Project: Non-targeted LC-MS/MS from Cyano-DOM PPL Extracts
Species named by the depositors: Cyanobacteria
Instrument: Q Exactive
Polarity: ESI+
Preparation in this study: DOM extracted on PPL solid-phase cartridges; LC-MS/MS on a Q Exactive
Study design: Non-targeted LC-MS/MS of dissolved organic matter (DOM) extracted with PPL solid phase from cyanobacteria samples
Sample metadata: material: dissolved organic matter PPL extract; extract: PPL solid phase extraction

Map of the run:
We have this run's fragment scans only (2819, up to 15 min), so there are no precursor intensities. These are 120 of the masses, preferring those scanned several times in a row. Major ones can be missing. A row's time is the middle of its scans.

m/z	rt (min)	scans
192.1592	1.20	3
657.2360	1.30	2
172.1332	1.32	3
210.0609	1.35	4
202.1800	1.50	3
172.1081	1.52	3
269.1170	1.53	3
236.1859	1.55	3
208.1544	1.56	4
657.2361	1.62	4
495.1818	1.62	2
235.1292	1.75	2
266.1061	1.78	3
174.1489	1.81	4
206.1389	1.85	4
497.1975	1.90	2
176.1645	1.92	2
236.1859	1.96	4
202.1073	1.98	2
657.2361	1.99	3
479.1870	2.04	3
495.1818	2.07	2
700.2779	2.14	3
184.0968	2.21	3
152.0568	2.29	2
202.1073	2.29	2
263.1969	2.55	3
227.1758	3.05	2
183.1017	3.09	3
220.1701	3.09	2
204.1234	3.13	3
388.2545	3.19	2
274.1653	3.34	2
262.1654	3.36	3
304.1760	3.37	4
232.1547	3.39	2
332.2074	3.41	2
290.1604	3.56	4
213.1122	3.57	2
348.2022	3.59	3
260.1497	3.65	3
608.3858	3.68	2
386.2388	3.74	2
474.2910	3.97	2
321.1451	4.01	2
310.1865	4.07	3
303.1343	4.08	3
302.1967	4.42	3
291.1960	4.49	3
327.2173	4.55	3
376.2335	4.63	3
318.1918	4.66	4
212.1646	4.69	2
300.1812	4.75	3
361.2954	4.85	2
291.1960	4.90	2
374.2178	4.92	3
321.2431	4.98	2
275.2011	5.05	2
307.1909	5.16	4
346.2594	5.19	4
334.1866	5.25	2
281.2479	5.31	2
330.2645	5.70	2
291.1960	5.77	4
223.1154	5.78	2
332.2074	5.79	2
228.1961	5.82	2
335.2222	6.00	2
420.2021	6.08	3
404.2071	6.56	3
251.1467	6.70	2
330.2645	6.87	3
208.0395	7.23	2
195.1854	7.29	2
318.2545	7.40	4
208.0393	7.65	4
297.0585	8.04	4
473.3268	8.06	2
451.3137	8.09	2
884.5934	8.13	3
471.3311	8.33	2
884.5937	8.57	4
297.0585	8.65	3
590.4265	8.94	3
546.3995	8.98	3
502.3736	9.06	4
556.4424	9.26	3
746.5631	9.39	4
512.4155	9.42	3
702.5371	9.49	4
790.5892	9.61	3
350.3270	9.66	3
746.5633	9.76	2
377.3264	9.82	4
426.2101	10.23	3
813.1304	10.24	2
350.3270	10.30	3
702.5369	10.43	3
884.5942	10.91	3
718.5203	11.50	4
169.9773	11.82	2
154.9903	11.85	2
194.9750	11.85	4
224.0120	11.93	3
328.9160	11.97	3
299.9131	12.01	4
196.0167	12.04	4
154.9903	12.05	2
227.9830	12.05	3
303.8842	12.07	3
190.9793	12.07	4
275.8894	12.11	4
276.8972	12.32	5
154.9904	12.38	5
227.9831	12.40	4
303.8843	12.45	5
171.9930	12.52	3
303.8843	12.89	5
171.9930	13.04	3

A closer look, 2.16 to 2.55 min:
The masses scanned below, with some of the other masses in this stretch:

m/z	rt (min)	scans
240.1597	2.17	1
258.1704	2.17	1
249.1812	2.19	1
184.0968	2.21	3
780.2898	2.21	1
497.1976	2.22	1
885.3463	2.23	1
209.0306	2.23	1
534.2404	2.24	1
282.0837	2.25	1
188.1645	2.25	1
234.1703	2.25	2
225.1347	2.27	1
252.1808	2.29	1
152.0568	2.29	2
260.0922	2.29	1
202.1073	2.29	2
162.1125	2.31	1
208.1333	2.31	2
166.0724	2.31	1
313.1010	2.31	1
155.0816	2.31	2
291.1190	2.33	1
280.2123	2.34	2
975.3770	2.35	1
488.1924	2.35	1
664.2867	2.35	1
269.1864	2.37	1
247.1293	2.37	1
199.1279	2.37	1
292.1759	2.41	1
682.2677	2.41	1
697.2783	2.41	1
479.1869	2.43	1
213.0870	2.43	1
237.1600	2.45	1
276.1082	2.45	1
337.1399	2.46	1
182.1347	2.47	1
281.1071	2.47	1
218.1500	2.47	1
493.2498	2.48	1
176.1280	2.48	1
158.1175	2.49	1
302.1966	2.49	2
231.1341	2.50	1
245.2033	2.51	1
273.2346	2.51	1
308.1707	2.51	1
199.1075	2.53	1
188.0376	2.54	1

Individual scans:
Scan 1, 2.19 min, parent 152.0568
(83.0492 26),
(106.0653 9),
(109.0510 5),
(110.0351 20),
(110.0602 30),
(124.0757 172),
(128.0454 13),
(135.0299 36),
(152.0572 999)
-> Composition C5H6N5O+; not identified further.

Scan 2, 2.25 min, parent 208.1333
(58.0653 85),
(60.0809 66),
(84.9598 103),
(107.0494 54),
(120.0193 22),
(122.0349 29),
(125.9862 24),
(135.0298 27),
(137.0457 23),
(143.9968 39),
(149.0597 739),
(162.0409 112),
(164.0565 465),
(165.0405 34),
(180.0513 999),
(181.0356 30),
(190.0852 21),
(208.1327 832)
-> Ion formula probably C12H18NO2+.

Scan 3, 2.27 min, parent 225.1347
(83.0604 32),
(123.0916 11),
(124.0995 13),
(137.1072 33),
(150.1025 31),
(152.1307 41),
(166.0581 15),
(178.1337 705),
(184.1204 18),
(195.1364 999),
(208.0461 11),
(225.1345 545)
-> Formula candidates: C10H17N4O2+, score 0.69. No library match.

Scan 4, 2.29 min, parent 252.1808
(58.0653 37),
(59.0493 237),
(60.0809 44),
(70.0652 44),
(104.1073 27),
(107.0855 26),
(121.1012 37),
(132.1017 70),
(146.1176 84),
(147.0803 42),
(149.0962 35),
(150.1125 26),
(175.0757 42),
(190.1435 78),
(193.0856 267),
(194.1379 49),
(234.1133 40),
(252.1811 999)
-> C11H26NO5+; most likely C11H25NO5 as [M+H]+. No structure assigned. Confidence 0.88.
Annotated peaks: 58.0653 = C3H8N+ (C8H18O5 lost); 59.0493 = C3H7O+ (C8H19NO4 lost); 60.0809 = C3H10N+ (C8H16O5 lost); 70.0652 = C4H8N+; 104.1073 = C5H14NO+ (C6H12O4 lost); 107.0855 = C8H11+; 121.1012 = C9H13+; 132.1017 = C6H14NO2+ (C5H12O3 lost); 146.1176 = C7H16NO2+ (C4H10O3 lost); 149.0962 = C10H13O+; 150.1125 = C6H16NO3+ (C5H10O2 lost); 190.1435 = C9H20NO3+ (C2H6O2 lost); 194.1379 = C8H20NO4+ (C3H6O lost); 252.1811 = precursor

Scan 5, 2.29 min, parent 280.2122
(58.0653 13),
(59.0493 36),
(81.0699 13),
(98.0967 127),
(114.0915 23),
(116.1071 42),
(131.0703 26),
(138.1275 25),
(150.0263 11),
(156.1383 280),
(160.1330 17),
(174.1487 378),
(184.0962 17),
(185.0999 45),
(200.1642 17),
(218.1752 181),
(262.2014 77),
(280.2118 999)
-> Composition C13H30NO5+; not identified further. Confidence 0.99.
Annotated peaks: 59.0493 = C3H7O+; 98.0967 = C6H12N+; 114.0915 = C6H12NO+; 116.1071 = C6H14NO+ (C7H16O4 lost); 131.0703 = C6H11O3+; 138.1275 = C9H16N+; 160.1330 = C8H18NO2+ (C5H12O3 lost); 174.1487 = C9H20NO2+ (C4H10O3 lost); 200.1642 = C11H22NO2+; 218.1752 = C11H24NO3+ (C2H6O2 lost); 262.2014 = C13H28NO4+ (H2O lost); 280.2118 = precursor

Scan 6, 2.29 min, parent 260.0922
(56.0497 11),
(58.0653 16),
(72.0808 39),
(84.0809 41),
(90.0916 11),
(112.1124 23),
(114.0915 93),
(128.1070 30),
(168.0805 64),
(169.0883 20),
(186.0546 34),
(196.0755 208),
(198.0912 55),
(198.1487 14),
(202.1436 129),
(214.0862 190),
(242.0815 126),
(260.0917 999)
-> C14H14NO4+; most likely C14H13NO4 as [M+H]+. No structure assigned. Confidence 0.92.
Annotated peaks: 56.0497 = C3H6N+; 58.0653 = C3H8N+; 168.0805 = C12H10N+ (C2H4O4 lost); 186.0546 = C11H8NO2+ (C3H6O2 lost); 196.0755 = C13H10NO+ (CH2O2 + H2O lost); 198.0912 = C13H12NO+ (CH2O3 lost); 214.0862 = C13H12NO2+ (CH2O2 lost); 242.0815 = C14H12NO3+ (H2O lost); 260.0917 = precursor
Possible structures for C14H13NO4 [M+H]+ (probability): O=C(O)c1cccc2c1NC(C(=O)O)C1CC=CC21: 0.11; not listed: 0.89

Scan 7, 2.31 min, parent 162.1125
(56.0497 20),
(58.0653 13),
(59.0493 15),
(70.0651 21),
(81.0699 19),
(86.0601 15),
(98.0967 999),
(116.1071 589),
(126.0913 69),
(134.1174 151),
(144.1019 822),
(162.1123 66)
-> Composition C7H16NO3+; not identified further. Confidence 1.00. Class: Carboxylic acids and derivatives.
Annotated peaks: 98.0967 = C6H12N+ (CH2O2 + H2O lost); 116.1071 = C6H14NO+ (CH2O2 lost); 126.0913 = C7H12NO+ (2 H2O lost); 134.1174 = C6H16NO2+ (CO lost); 144.1019 = C7H14NO2+ (H2O lost); 162.1123 = precursor

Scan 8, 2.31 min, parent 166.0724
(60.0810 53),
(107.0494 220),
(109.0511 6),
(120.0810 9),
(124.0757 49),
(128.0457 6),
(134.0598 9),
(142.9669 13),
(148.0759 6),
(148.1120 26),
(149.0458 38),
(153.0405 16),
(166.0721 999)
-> Ion formula probably C6H8N5O+. This scan alone may not settle the call.

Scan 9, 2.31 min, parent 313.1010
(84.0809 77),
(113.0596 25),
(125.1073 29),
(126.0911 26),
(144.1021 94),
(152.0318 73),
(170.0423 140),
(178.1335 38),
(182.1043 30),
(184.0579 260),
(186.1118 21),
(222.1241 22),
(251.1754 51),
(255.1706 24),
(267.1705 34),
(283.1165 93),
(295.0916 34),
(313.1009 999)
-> C11H18N2NaO7+; most likely C11H18N2O7 as [M+Na]+. No structure assigned. Confidence 0.98.
Annotated peaks: 84.0809 = C5H10N+; 113.0596 = C6H9O2+; 125.1073 = C7H13N2+ (C4H5NaO7 lost); 126.0911 = C7H12NO+ (C4H6NNaO6 lost); 144.1021 = C7H14NO2+ (C4H4NNaO5 lost); 152.0318 = C5H7NNaO3+ (C6H11NO4 lost); 170.0423 = C5H9NNaO4+ (C6H9NO3 lost); 182.1043 = C9H14N2O2+•; 184.0579 = C6H11NNaO4+ (C5H7NO3 lost); 186.1118 = C9H16NO3+ (C2H2NNaO4 lost); 295.0916 = C11H16N2NaO6+ (H2O lost); 313.1009 = precursor

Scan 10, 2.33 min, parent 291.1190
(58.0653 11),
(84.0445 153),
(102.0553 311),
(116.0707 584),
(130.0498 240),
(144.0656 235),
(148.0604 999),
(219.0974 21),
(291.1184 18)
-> Comes out with scan 9, and together they fit one molecule, C11H18N2O7, as [M+Na]+ there and [M+H]+ here. [M+H]+ of C11H18N2O7; a weak lead is CC(O)C(=O)NC(C)C(=O)NC(CCC(=O)O)C(=O)O or something close to it. Confidence 0.69. Class: Carboxylic acids and derivatives.
Annotated peaks: 84.0445 = C4H6NO+; 102.0553 = C4H8NO2+ (C7H11NO5 lost); 116.0707 = C5H10NO2+ (C6H9NO5 lost); 130.0498 = C5H8NO3+ (C6H11NO4 lost); 144.0656 = C6H10NO3+ (C5H9NO4 lost); 148.0604 = C5H10NO4+ (C6H9NO3 lost); 291.1184 = precursor

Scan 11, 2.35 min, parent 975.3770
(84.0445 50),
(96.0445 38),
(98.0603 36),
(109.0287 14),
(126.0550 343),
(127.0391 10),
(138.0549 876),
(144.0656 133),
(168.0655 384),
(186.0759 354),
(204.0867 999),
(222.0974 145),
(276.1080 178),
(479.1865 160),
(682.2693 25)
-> [M+H]+ of C38H62N4O25; a weak lead is CC(=O)NC1C(O)OC(CO)C(OC2OC(CO)C(OC3OC(CO)C(OC4OC(CO)C(O)C(OC(C)C(=O)O)C4NC(C)=O)C(O)C3NC(C)=O)C(OC(C)C(=O)O)C2NC(C)=O)C1O or something close to it. Confidence 0.51. Class: Organooxygen compounds.
Annotated peaks: 84.0445 = C4H6NO+; 126.0550 = C6H8NO2+; 138.0549 = C7H8NO2+; 144.0656 = C6H10NO3+; 168.0655 = C8H10NO3+; 186.0759 = C8H12NO4+; 204.0867 = C8H14NO5+; 222.0974 = C8H16NO6+; 276.1080 = C11H18NO7+
Possible structures for C38H62N4O25 [M+H]+ (probability): CC(=O)NC1C(O)OC(CO)C(OC2OC(CO)C(OC3OC(CO)C(OC4OC(CO)C(O)C(OC(C)C(=O)O)C4NC(C)=O)C(O)C3NC(C)=O)C(OC(C)C(=O)O)C2NC(C)=O)C1O: 0.25; opyranose, CC(=O)NC1C(OC2C(CO)OC(OC3C(CO)OC(OC4C(CO)OC(O)C(NC(C)=O)C4OC(C)C(=O)O)C(NC(C)=O)C3O)C(NC(C)=O)C2OC(C)C(=O)O)OC(CO)C(O)C1O: 0.20; CC(=O)NC1C(O)OC(CO)C(OC2OC(CO)C(OC3OC(CO)C(OC4OC(CO)C(O)C(OC(=O)C(C)O)C4NC(C)=O)C(O)C3NC(C)=O)C(OC(=O)C(C)O)C2NC(C)=O)C1O: 0.09; not listed: 0.46

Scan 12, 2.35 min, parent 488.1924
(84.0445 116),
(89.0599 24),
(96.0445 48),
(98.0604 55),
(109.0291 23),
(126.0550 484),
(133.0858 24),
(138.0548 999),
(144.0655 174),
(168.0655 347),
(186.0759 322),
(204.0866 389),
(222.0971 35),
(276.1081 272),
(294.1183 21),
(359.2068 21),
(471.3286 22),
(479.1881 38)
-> Formula candidates: C25H30NO9+, score 0.65. Assuming C25H30NO9+: assigned ions: 276.1081 C11H18NO7+, 204.0866 C8H14NO5+, 186.0759 C8H12NO4+, 168.0655 C8H10NO3+. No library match.

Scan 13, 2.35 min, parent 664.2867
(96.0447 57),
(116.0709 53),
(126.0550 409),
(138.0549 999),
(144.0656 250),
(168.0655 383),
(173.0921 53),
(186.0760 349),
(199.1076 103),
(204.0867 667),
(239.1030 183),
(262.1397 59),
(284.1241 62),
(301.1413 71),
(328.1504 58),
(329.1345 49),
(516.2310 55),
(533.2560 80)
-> Fragments with one fitting formula: 173.0921 C7H13N2O3+, 144.0656 C6H10NO3+, 116.0709 C5H10NO2+, 96.0447 C5H6NO+. Formula: undetermined. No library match.

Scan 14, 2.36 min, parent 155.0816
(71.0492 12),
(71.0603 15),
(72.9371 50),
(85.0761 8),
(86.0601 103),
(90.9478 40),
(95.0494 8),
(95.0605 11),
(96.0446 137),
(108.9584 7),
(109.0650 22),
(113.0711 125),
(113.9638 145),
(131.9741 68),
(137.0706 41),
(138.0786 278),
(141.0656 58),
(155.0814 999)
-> C7H11N2O2+; most likely C7H10N2O2 as [M+H]+. No structure assigned. Confidence 0.76.
Annotated peaks: 71.0492 = C4H7O+ (C3H4N2O lost); 71.0603 = C3H7N2+ (C4H4O2 lost); 86.0601 = C4H8NO+ (C3H3NO lost); 96.0446 = C5H6NO+ (C2H5NO lost); 113.0711 = C5H9N2O+ (C2H2O lost); 137.0706 = C7H9N2O+ (H2O lost); 138.0786 = C7H10N2O+•; 141.0656 = C6H9N2O2+ (CH2 lost); 155.0814 = precursor

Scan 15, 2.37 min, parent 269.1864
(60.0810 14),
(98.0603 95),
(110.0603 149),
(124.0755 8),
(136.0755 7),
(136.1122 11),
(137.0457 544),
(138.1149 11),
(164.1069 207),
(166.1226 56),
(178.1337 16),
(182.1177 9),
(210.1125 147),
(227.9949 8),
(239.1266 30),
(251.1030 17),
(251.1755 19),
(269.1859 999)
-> Composition C14H25N2O3+; not identified further. This scan alone may not settle the call. Confidence 0.92.
Annotated peaks: 98.0603 = C5H8NO+ (C9H17NO2 lost); 110.0603 = C6H8NO+ (C8H17NO2 lost); 164.1069 = C10H14NO+ (C4H11NO2 lost); 166.1226 = C10H16NO+ (C4H9NO2 lost); 210.1125 = C11H16NO3+ (C3H9N lost); 269.1859 = precursor

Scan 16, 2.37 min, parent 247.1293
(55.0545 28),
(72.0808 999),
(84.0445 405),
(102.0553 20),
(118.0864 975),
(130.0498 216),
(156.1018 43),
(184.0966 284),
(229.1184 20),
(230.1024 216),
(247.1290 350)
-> Likely gamma-glutamylvaline, CC(C)C(NC(=O)CCC(N)C(=O)O)C(=O)O (C10H18N2O5, [M+H]+). Confidence 0.71. Class: Carboxylic acids and derivatives.
Annotated peaks: 72.0808 = C4H10N+ valine immonium; 84.0445 = C4H6NO+ (C6H13NO4 lost); 118.0864 = C5H12NO2+ from *NC(C(=O)O)C(C)C; 130.0498 = C5H8NO3+ from *C(=O)CCC(N)C(=O)O; 156.1018 = C8H14NO2+ (C2H5NO3 lost); 184.0966 = C9H14NO3+ (CH5NO2 lost); 230.1024 = C10H16NO5+ (NH3 lost); 247.1290 = precursor
Possible structures for C10H18N2O5 [M+H]+ (probability): gamma-glutamylvaline, CC(C)C(NC(=O)CCC(N)C(=O)O)C(=O)O: 0.71; 2-amino-5-[[(1S)-1-carboxybutyl]amino]-5-oxopentanoic acid, CCCC(NC(=O)CCC(N)C(=O)O)C(=O)O: 0.04; not listed: 0.25

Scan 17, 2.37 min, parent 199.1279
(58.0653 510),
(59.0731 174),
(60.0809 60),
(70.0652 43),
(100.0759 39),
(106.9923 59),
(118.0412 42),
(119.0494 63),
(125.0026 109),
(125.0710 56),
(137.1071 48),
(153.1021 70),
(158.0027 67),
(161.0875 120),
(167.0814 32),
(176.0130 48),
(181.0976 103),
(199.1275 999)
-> Fragments with one fitting formula: 137.1071 C8H13N2+, 70.0652 C4H8N+, 60.0809 C3H10N+, 58.0653 C3H8N+. Formula: undetermined. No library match.

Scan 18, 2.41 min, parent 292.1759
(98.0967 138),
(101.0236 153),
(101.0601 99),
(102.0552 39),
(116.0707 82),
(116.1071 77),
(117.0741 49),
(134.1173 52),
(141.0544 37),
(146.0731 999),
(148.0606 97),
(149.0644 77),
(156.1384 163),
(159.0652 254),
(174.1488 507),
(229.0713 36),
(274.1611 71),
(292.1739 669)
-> Ion formula probably C13H26NO6+. Another ion of the same compound would help confirm this. Confidence 0.62.
Annotated peaks: 98.0967 = C6H12N+ (C7H14O6 lost); 101.0236 = C4H5O3+ (C9H21NO3 lost); 101.0601 = C5H9O2+ (C8H17NO4 lost); 116.0707 = C5H10NO2+ (C8H16O4 lost); 116.1071 = C6H14NO+ (C7H12O5 lost); 134.1173 = C6H16NO2+ (C7H10O4 lost); 146.0731 = C10H10O+•; 148.0606 = C5H10NO4+ (C8H16O2 lost); 156.1384 = C9H18NO+ (C4H8O5 lost); 159.0652 = C7H11O4+ (C6H15NO2 lost); 174.1488 = C9H20NO2+ (C4H6O4 lost); 292.1739 = precursor

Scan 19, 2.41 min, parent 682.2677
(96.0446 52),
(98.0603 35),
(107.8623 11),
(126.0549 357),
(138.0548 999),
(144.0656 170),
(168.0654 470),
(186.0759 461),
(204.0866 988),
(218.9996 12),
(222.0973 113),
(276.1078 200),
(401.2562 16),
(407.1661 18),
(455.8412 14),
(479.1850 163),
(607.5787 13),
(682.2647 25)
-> [M+H-H2O]+ of C27H45N3O18; best candidate, uncertain: CC(=O)NC1C(O)OC(CO)C(OC2OC(CO)C(OC3OC(CO)C(O)C(O)C3NC(C)=O)C(OC(C)C(=O)O)C2NC(C)=O)C1O. Confidence 0.50. Class: Organooxygen compounds.
Annotated peaks: 96.0446 = C5H6NO+; 126.0549 = C6H8NO2+; 138.0548 = C7H8NO2+; 144.0656 = C6H10NO3+; 168.0654 = C8H10NO3+; 186.0759 = C8H12NO4+; 204.0866 = C8H14NO5+; 222.0973 = C8H16NO6+; 276.1078 = C11H18NO7+; 682.2647 = precursor
Possible structures for C27H45N3O18 [M+H-H2O]+ (probability): CC(=O)NC1C(O)OC(CO)C(OC2OC(CO)C(OC3OC(CO)C(O)C(O)C3NC(C)=O)C(OC(C)C(=O)O)C2NC(C)=O)C1O: 0.50; not listed: 0.50

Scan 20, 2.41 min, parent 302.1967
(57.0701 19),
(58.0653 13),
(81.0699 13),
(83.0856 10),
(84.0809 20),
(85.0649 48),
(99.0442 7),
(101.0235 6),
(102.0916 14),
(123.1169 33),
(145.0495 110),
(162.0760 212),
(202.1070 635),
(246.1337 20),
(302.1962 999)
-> Likely CC1(C)CC(O)CC(C)(C)N1CCOC(=O)CCC(=O)O (C15H27NO5, [M+H]+). Confidence 0.73.
Annotated peaks: 85.0649 = C5H9O+; 123.1169 = C9H15+ (C6H13NO5 lost); 145.0495 = C6H9O4+ from *CCOC(=O)CCC(=O)O; 162.0760 = C6H12NO4+ (C9H16O lost); 202.1070 = C9H16NO4+ (C6H12O lost); 302.1962 = precursor
Possible structures for C15H27NO5 [M+H]+ (probability): CC1(C)CC(O)CC(C)(C)N1CCOC(=O)CCC(=O)O: 0.73; not listed: 0.27

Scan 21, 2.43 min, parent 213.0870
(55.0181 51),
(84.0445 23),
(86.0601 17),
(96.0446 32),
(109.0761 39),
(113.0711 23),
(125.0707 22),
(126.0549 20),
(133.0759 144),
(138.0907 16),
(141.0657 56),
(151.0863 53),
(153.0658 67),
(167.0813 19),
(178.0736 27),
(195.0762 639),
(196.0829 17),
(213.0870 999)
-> Composition C9H13N2O4+; not identified further. Confidence 0.99.
Annotated peaks: 55.0181 = C3H3O+ (C6H10N2O3 lost); 96.0446 = C5H6NO+ (C4H7NO3 lost); 109.0761 = C6H9N2+ (C3H4O4 lost); 133.0759 = C8H9N2+ (CH4O4 lost); 141.0657 = C6H9N2O2+ (C3H4O2 lost); 151.0863 = C8H11N2O+ (CH2O3 lost); 153.0658 = C7H9N2O2+ (C2H4O2 lost); 195.0762 = C9H11N2O3+ (H2O lost); 213.0870 = precursor

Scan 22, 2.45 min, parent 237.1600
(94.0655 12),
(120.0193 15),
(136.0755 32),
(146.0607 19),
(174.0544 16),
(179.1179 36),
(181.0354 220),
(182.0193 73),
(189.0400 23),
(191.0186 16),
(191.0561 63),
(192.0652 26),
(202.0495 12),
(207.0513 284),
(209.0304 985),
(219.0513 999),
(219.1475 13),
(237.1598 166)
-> Ion formula probably C13H21N2O2+. Another ion of the same compound would help confirm this. Much of the strong signal is not assigned to this ion.

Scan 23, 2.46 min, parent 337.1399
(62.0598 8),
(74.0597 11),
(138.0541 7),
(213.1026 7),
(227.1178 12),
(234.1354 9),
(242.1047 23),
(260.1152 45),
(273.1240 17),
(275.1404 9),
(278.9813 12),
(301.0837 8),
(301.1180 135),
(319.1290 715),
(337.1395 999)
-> C16H21N2O6+; most likely C16H20N2O6 as [M+H]+. No structure assigned. Confidence 0.90.
Annotated peaks: 301.1180 = C16H17N2O4+ (2 H2O lost); 319.1290 = C16H19N2O5+ (H2O lost); 337.1395 = precursor

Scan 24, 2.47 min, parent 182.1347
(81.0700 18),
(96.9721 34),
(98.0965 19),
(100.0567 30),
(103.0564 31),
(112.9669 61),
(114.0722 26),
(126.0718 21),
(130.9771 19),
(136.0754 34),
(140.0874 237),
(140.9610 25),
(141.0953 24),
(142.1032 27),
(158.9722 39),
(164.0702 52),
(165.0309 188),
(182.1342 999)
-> Losses from the precursor: C3H6 to 140.0874, C5H8 to 114.0722. Formula: undetermined. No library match.

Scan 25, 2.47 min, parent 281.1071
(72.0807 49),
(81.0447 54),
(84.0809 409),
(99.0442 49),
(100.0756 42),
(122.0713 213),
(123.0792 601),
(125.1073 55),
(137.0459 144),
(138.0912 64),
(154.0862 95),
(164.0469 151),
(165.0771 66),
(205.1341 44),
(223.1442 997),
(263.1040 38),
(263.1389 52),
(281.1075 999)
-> Ion formula probably C12H17N4O2S+. Confidence 0.61.
Annotated peaks: 72.0807 = C4H10N+; 81.0447 = C4H5N2+; 84.0809 = C5H10N+ (C7H7N3O2S lost); 99.0442 = C5H7O2+ (C7H10N4S lost); 100.0756 = C5H10NO+ (C7H7N3OS lost); 122.0713 = C6H8N3+ (C6H9NO2S lost); 123.0792 = C6H9N3+•; 125.1073 = C7H13N2+ (C5H4N2O2S lost); 137.0459 = C5H5N4O+ (C7H12OS lost); 138.0912 = C8H12NO+ (C4H5N3OS lost); 154.0862 = C8H12NO2+ (C4H5N3S lost); 165.0771 = C7H9N4O+ (C5H8OS lost); 205.1341 = C12H17N2O+ (N2OS lost); 281.1075 = precursor
Possible structures for C12H16N4O2S [M+H]+ (probability): Cc1ncc(Cn2c(C)c(CCO)sc2=O)c(N)n1: 0.18; not listed: 0.82

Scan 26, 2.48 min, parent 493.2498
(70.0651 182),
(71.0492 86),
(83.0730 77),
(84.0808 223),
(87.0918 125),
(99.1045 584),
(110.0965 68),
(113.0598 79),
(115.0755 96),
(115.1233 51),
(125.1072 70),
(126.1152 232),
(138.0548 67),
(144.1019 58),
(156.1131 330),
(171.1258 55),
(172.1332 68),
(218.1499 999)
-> Fragments with one fitting formula: 125.1072 C7H13N2+, 115.1233 C6H15N2+, 115.0755 C6H11O2+, 110.0965 C7H12N+, 87.0918 C4H11N2+, 84.0808 C5H10N+, 70.0651 C4H8N+. Possible markers: 84.0808 (lysine or pipecolate immonium), 70.0651 (proline immonium). Formula: undetermined. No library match.

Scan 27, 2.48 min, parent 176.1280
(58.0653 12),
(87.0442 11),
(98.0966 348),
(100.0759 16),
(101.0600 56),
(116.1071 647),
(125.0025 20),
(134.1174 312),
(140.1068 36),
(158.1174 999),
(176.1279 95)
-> C8H18NO3+; most likely C8H17NO3 as [M+H]+. No structure assigned. Confidence 0.99.
Annotated peaks: 98.0966 = C6H12N+ (C2H6O3 lost); 101.0600 = C5H9O2+ (C3H9NO lost); 116.1071 = C6H14NO+ (C2H4O2 lost); 134.1174 = C6H16NO2+ (C2H2O lost); 158.1174 = C8H16NO2+ (H2O lost); 176.1279 = precursor
Possible structures for C8H17NO3 [M+H]+ (probability): N,N-bis(2-hydroxypropyl)acetamide, CC(=O)N(CC(C)O)CC(C)O: 0.12; not listed: 0.88

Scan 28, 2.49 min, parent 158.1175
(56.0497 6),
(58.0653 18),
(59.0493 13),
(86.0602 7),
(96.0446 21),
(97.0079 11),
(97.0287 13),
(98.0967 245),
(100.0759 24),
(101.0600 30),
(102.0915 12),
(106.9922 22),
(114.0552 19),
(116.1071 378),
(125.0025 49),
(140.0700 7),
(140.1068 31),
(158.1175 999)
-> Comes out with scan 27, and together they fit one molecule, C8H17NO3, as [M+H]+ there and [M+H-H2O]+ here. So this ion is probably C8H16NO2+.
Annotated peaks: 58.0653 = C3H8N+ (C5H8O2 lost); 96.0446 = C5H6NO+; 98.0967 = C6H12N+ (C2H4O2 lost); 100.0759 = C5H10NO+ (C3H6O lost); 101.0600 = C5H9O2+ (C3H7N lost); 114.0552 = C5H8NO2+ (C3H8 lost); 116.1071 = C6H14NO+ (C2H2O lost); 140.1068 = C8H14NO+ (H2O lost); 158.1175 = precursor
Possible structures for C8H15NO2 [M+H]+ (probability): 1-[(2S,6R)-2,6-dimethylmorpholin-4-yl]ethanone, CC(=O)N1CC(C)OC(C)C1: 0.27; not listed: 0.73

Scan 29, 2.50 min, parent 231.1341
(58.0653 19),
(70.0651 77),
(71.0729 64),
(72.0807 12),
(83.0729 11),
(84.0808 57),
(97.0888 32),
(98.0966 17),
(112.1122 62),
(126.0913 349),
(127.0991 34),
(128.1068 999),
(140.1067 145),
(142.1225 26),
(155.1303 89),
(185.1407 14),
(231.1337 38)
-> C10H19N2O4+; most likely C10H18N2O4 as [M+H]+. No structure assigned. Confidence 0.80.
Annotated peaks: 70.0651 = C4H8N+ (C6H11NO4 lost); 84.0808 = C5H10N+ (C5H9NO4 lost); 112.1122 = C7H14N+ (C3H5NO4 lost); 126.0913 = C7H12NO+ (C3H7NO3 lost); 128.1068 = C7H14NO+ (C3H5NO3 lost); 140.1067 = C8H14NO+ (C2H5NO3 lost); 231.1337 = precursor

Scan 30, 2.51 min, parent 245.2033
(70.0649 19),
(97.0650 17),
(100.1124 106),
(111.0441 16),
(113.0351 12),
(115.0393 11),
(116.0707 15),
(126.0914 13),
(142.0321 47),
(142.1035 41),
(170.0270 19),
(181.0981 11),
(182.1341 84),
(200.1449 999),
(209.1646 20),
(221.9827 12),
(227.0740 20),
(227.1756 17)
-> Losses from the precursor: C2H7N to 200.1449. Fragments with one fitting formula: 100.1124 C6H14N+. Formula: undetermined. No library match.

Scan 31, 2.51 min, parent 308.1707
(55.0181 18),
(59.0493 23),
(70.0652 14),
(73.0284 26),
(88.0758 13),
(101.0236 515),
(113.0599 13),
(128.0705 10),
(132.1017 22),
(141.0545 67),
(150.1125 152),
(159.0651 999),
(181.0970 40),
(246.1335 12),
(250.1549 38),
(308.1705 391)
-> Ion formula probably C13H26NO7+. Confidence 0.85.
Annotated peaks: 101.0236 = C4H5O3+; 141.0545 = C7H9O3+; 150.1125 = C6H16NO3+ (C7H10O4 lost); 159.0651 = C7H11O4+ (C6H15NO3 lost); 308.1705 = precursor

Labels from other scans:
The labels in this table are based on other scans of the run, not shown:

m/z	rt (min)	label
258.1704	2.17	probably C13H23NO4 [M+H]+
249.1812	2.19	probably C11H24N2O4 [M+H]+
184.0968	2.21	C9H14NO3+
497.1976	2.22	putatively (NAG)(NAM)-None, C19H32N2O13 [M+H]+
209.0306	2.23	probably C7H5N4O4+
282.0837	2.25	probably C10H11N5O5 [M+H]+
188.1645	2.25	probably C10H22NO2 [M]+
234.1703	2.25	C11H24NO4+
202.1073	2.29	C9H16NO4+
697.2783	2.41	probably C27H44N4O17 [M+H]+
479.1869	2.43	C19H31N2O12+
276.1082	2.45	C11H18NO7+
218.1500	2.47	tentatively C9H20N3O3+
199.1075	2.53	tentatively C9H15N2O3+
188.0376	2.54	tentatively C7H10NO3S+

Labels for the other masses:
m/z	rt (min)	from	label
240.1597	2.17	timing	probably [M+H-H2O]+ of the molecule that gives 258.1704 (C13H23NO4)
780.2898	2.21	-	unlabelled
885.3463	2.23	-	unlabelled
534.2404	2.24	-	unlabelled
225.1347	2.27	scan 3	unlabelled
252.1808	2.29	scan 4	probably C11H25NO5 [M+H]+
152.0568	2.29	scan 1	probably C5H6N5O+
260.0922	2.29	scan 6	probably C14H13NO4 [M+H]+
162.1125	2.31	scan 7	C7H16NO3+
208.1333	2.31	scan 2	tentatively C12H18NO2+
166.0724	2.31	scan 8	tentatively C6H8N5O+
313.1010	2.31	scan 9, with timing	probably [M+Na]+ of the molecule that gives 291.1190 (tentatively CC(O)C(=O)NC(C)C(=O)NC(CCC(=O)O)C(=O)O or an isomer)
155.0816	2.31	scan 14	probably C7H10N2O2 [M+H]+
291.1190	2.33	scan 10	tentatively CC(O)C(=O)NC(C)C(=O)NC(CCC(=O)O)C(=O)O or an isomer, C11H18N2O7 [M+H]+
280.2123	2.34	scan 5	C13H30NO5+
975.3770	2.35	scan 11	tentatively CC(=O)NC1C(O)OC(CO)C(OC2OC(CO)C(OC3OC(CO)C(OC4OC(CO)C(O)C(OC(C)C(=O)O)C4NC(C)=O)C(O)C3NC(C)=O)C(OC(C)C(=O)O)C2NC(C)=O)C1O or an isomer, C38H62N4O25 [M+H]+
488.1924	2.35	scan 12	unlabelled
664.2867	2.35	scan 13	unlabelled
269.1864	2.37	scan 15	probably C14H25N2O3+
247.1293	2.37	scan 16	likely gamma-glutamylvaline, C10H18N2O5 [M+H]+
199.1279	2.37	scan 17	unlabelled
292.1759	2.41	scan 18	tentatively C13H26NO6+
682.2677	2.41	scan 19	tentatively CC(=O)NC1C(O)OC(CO)C(OC2OC(CO)C(OC3OC(CO)C(O)C(O)C3NC(C)=O)C(OC(C)C(=O)O)C2NC(C)=O)C1O, C27H45N3O18 [M+H-H2O]+
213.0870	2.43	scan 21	C9H13N2O4+
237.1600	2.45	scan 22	tentatively C13H21N2O2+ (the spectrum may be mixed)
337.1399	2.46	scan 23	probably C16H20N2O6 [M+H]+
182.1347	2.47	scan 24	unlabelled
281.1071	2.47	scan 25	tentatively C12H17N4O2S+
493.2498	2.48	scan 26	unlabelled
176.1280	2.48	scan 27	probably C8H17NO3 [M+H]+
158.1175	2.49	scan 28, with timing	probably [M+H-H2O]+ of the molecule that gives 176.1280 (C8H17NO3)
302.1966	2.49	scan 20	likely CC1(C)CC(O)CC(C)(C)N1CCOC(=O)CCC(=O)O, C15H27NO5 [M+H]+, usually a lab contaminant
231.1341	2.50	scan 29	probably C10H18N2O4 [M+H]+
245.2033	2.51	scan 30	unlabelled
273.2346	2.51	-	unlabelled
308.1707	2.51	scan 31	tentatively C13H26NO7+

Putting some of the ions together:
- At 2.17 min, 2 masses probably come from one molecule, C13H23NO4: 258.1704 [M+H]+ and 240.1597 [M+H-H2O]+.
- At 2.33 min, 2 masses probably come from one molecule, tentatively CC(O)C(=O)NC(C)C(=O)NC(CCC(=O)O)C(=O)O or an isomer (C11H18N2O7): 291.1190 [M+H]+ and 313.1010 [M+Na]+.
- At 2.48 min, 2 masses probably come from one molecule, C8H17NO3: 176.1280 [M+H]+ and 158.1175 [M+H-H2O]+.